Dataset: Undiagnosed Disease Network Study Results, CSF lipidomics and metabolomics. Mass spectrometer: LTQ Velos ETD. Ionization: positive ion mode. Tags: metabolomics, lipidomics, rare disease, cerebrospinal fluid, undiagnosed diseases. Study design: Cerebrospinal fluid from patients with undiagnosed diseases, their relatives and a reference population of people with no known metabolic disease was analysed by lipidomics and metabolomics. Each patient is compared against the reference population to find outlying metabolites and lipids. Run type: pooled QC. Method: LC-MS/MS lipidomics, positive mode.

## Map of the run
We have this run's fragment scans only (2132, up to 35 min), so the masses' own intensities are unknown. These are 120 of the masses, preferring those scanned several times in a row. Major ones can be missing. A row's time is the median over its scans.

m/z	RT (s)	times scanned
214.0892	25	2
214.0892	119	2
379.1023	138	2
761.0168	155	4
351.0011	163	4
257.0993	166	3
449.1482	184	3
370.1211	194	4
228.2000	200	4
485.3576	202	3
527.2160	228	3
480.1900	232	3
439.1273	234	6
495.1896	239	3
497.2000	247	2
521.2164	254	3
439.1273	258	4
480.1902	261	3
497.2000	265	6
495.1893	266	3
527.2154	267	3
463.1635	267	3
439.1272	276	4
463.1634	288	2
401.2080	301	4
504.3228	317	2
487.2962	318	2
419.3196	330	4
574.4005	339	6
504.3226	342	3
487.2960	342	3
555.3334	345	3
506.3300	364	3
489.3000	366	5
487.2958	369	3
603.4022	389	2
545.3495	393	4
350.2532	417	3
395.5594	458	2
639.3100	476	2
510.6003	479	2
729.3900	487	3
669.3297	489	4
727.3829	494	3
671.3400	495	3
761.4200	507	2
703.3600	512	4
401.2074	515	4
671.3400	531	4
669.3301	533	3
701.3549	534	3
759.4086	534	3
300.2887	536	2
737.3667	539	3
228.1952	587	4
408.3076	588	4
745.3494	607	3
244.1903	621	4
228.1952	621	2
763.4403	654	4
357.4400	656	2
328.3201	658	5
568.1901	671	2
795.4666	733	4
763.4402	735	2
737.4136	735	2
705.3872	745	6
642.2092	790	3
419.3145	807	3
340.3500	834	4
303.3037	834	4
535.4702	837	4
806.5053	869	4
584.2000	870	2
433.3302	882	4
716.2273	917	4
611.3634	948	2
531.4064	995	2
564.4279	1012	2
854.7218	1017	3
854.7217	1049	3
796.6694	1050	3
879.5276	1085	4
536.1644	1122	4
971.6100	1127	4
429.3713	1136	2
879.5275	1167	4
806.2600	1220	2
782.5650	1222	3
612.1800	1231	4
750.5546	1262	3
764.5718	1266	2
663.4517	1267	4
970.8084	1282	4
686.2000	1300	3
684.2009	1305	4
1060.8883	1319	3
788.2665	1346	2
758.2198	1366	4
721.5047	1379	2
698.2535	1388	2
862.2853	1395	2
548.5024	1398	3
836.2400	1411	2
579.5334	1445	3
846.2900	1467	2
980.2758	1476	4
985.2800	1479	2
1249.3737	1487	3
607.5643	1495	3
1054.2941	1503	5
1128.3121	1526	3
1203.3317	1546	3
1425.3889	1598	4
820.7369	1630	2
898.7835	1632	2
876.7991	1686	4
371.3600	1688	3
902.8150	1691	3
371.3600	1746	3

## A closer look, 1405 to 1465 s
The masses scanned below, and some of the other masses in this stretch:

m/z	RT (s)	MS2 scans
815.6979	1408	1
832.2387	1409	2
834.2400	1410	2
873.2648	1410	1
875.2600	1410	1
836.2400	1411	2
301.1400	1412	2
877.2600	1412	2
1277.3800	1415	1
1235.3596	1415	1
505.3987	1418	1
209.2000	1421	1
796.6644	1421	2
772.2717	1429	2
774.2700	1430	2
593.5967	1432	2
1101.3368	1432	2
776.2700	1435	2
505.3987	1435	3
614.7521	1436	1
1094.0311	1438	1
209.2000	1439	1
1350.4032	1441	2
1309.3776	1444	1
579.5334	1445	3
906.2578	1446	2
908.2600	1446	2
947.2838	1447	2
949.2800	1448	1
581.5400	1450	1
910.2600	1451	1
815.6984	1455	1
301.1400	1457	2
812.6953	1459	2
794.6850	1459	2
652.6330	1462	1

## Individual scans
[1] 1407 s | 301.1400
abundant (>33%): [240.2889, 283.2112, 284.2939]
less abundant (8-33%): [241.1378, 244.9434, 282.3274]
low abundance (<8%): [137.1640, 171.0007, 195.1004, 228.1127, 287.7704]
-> Best ion formula, uncertain: C16H22NaO4+. This scan alone may not settle the call.

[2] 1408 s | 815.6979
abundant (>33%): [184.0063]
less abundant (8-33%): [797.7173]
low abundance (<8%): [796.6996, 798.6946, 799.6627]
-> Best ion formula, uncertain: C47H96N2O6P+.

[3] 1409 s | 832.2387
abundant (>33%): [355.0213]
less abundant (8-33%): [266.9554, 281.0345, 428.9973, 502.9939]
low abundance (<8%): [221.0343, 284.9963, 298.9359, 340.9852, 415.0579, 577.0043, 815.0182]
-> Reads as siloxane background ion. This scan alone may not settle the call.

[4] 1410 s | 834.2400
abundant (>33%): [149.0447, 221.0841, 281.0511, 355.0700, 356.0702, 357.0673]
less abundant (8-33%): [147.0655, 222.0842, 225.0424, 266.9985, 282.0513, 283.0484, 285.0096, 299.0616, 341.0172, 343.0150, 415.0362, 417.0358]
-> By mass alone: 149.0447 C5H9O5+, 147.0655 C6H11O4+. No formula scored well. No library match.

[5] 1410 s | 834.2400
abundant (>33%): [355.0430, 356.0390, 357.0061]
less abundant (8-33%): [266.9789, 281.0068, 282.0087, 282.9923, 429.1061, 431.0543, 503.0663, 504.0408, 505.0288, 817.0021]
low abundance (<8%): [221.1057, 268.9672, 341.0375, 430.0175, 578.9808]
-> Reads as siloxane background ion. This scan alone may not settle the call.

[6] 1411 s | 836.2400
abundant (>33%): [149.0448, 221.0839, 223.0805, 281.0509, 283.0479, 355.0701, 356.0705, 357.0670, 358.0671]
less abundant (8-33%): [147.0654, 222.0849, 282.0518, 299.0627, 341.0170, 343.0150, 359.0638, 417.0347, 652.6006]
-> By mass alone: 149.0448 C5H9O5+, 147.0654 C6H11O4+. No formula scored well. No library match.

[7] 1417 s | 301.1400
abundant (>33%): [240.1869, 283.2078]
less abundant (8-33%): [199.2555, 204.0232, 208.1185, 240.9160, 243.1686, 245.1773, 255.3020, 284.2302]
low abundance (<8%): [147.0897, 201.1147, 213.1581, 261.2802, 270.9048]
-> Best ion formula, uncertain: C16H22NaO4+. This scan alone may not settle the call.

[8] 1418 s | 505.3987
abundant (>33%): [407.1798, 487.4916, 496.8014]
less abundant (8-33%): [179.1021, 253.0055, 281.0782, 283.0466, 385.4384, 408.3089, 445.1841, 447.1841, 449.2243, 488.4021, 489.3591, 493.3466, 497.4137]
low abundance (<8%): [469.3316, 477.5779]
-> Best ion formula, uncertain: C30H53N2O4+. This scan alone may not settle the call. Some main peaks are unassigned, so the spectrum may be mixed.

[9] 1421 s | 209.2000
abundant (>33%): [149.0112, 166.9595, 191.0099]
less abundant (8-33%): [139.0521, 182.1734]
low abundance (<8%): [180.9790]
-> Best ion formula, uncertain: C13H25N2+. This scan alone may not settle the call. Some main peaks are unassigned, so the spectrum may be mixed.

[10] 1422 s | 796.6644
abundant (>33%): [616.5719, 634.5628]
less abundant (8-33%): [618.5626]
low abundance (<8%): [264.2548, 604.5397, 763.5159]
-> Ion formula C47H90NO8+; adduct and structure open. This scan alone may not settle the call.

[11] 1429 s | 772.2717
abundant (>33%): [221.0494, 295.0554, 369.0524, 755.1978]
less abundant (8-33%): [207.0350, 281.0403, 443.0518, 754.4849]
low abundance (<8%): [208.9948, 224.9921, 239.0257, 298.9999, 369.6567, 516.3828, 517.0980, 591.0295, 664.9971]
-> Reads as siloxane background ion. This scan alone may not settle the call.

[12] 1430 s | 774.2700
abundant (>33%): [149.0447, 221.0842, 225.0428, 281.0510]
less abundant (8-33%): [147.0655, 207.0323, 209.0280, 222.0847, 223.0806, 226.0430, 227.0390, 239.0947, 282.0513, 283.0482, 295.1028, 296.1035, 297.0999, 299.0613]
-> By mass alone: 149.0447 C5H9O5+, 147.0655 C6H11O4+. No formula scored well. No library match.

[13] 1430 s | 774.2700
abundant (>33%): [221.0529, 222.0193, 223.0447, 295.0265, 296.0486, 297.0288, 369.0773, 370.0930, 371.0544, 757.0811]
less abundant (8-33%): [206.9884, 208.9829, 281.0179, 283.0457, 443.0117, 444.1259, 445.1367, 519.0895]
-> Reads as siloxane background ion. This scan alone may not settle the call.

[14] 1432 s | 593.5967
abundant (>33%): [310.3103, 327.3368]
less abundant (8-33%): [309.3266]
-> Likely CCCCCCCCCCCCCCCCCC(=O)NCCNC(=O)CCCCCCCCCCCCCCCCC or a close isomer (C38H76N2O2, [M+H]+). Likely class: Fatty Acyls.
Fragment ions: 327.3368: C20H43N2O+; 310.3103: C20H40NO+; 309.3266: C20H41N2+

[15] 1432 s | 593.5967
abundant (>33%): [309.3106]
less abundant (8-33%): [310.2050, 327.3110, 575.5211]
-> Best ion formula, uncertain: C38H77N2O2+. This scan alone may not settle the call. Some main peaks are unassigned, so the spectrum may be mixed.

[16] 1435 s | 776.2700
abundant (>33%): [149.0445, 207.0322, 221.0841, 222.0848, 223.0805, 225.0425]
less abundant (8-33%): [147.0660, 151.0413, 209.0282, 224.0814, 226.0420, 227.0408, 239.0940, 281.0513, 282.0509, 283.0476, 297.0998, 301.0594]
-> Reads as siloxane background ion.

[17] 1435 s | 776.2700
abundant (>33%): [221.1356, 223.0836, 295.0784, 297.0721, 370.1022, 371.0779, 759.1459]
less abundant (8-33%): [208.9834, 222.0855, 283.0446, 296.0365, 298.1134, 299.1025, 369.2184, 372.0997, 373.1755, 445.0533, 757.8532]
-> Reads as siloxane background ion. This scan alone may not settle the call.

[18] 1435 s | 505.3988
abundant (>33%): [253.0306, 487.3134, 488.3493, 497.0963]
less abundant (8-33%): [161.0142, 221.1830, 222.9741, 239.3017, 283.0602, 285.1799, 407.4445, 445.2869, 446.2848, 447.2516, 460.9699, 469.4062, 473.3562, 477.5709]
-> Best ion formula, uncertain: C30H53N2O4+. This scan alone may not settle the call.

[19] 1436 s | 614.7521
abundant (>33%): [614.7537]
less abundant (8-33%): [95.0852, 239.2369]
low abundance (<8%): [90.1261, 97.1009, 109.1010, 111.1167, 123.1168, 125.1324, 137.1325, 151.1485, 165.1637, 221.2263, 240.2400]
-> By mass alone: 165.1637 C12H21+, 151.1485 C11H19+, 137.1325 C10H17+, 125.1324 C9H17+, 123.1168 C9H15+, 111.1167 C8H15+, 109.1010 C8H13+, 97.1009 C7H13+, 95.0852 C7H11+. No formula scored well. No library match.

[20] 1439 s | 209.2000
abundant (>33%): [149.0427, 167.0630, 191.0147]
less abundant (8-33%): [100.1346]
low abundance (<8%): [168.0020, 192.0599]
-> Best ion formula, uncertain: C13H25N2+. This scan alone may not settle the call. Some main peaks are unassigned, so the spectrum may be mixed.

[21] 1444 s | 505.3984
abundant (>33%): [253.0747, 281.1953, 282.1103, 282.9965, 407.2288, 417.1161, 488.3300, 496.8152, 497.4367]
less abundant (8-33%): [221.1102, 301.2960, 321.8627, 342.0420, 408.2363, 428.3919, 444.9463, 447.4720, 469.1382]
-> Best ion formula, uncertain: C30H53N2O4+. This scan alone may not settle the call. Some main peaks are unassigned, so the spectrum may be mixed.

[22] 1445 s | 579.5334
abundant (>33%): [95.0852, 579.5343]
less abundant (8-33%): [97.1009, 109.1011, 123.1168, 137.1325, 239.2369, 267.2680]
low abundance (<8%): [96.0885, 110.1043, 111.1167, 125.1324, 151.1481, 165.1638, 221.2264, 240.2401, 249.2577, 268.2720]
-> Best ion formula, uncertain: C37H71O4+.
Fragment ions: 579.5343: C37H71O4+ precursor; 267.2680: C18H35O+; 249.2577: C18H33+; 239.2369: C16H31O+; 221.2264: C16H29+; 165.1638: C12H21+; 151.1481: C11H19+; 137.1325: C10H17+; 125.1324: C9H17+; 123.1168: C9H15+; 111.1167: C8H15+; 109.1011: C8H13+; 97.1009: C7H13+; 95.0852: C7H11+

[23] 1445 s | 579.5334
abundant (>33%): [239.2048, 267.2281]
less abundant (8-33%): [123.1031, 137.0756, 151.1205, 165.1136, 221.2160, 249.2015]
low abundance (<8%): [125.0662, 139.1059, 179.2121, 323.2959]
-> Ion formula C37H71O4+; adduct and structure open. This scan alone may not settle the call.

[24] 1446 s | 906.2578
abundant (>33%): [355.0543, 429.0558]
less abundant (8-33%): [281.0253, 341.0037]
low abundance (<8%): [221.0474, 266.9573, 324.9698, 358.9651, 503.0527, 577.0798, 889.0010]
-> Reads as siloxane background ion. This scan alone may not settle the call.

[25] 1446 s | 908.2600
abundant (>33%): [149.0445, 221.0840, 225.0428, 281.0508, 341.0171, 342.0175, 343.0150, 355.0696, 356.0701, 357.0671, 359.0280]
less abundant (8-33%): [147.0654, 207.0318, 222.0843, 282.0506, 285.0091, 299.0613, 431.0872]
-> By mass alone: 149.0445 C5H9O5+, 147.0654 C6H11O4+. No formula scored well. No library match.

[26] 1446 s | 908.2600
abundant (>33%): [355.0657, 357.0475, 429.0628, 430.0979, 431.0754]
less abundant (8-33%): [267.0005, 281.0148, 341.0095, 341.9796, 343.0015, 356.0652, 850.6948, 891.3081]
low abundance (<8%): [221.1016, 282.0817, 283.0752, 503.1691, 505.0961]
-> Reads as siloxane background ion. This scan alone may not settle the call.

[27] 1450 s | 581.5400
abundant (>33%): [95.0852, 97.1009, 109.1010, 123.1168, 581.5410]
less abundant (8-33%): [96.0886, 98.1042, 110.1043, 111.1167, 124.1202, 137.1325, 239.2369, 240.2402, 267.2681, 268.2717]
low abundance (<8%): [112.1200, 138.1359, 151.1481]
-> Best ion formula, uncertain: C37H71O4+. What was isolated is the M+2 isotope of that ion.

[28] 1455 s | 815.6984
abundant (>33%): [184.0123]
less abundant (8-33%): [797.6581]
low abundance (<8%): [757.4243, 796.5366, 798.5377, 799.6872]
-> Best ion formula, uncertain: C47H96N2O6P+.

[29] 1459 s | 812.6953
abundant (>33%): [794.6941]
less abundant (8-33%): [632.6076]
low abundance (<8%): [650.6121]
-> Best ion formula, uncertain: C48H94NO8+. This scan alone may not settle the call.

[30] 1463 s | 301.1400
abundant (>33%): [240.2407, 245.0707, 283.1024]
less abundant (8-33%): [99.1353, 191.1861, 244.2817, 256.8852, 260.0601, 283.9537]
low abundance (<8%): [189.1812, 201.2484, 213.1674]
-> Best ion formula, uncertain: C16H22NaO4+. This scan alone may not settle the call.

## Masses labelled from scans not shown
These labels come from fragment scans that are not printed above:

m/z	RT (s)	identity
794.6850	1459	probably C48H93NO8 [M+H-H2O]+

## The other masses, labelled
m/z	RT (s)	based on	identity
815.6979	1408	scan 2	tentatively C47H96N2O6P+
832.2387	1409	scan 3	probably a siloxane background ion
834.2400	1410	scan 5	probably a siloxane background ion
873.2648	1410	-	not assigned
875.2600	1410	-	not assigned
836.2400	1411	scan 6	not assigned
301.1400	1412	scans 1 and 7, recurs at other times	tentatively C16H22NaO4+ (perhaps background, or a peak's tail)
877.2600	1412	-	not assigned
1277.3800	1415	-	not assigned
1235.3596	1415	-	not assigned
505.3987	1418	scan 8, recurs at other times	tentatively C30H53N2O4+ (the spectrum may be mixed) (perhaps background, or a peak's tail)
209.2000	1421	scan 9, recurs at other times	tentatively C13H25N2+ (the spectrum may be mixed) (perhaps background, or a peak's tail)
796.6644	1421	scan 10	probably C47H90NO8+
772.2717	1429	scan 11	probably a siloxane background ion
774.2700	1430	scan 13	probably a siloxane background ion
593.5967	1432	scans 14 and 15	likely CCCCCCCCCCCCCCCCCC(=O)NCCNC(=O)CCCCCCCCCCCCCCCCC or an isomer, C38H76N2O2 [M+H]+, usually a lab contaminant
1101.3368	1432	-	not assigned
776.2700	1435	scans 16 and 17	probably a siloxane background ion
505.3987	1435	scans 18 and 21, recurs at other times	tentatively C30H53N2O4+ (perhaps background, or a peak's tail)
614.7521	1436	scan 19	not assigned
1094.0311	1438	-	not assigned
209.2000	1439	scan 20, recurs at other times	tentatively C13H25N2+ (the spectrum may be mixed) (perhaps background, or a peak's tail)
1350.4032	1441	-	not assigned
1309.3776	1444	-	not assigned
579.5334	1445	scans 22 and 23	tentatively C37H71O4+
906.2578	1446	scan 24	probably a siloxane background ion
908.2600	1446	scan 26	probably a siloxane background ion
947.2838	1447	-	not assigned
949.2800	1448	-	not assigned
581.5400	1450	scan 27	perhaps an isotope peak of C37H71O4+
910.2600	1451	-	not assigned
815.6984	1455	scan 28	tentatively C47H96N2O6P+
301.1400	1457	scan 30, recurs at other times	tentatively C16H22NaO4+ (perhaps background, or a peak's tail)
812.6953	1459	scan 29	tentatively C48H94NO8+
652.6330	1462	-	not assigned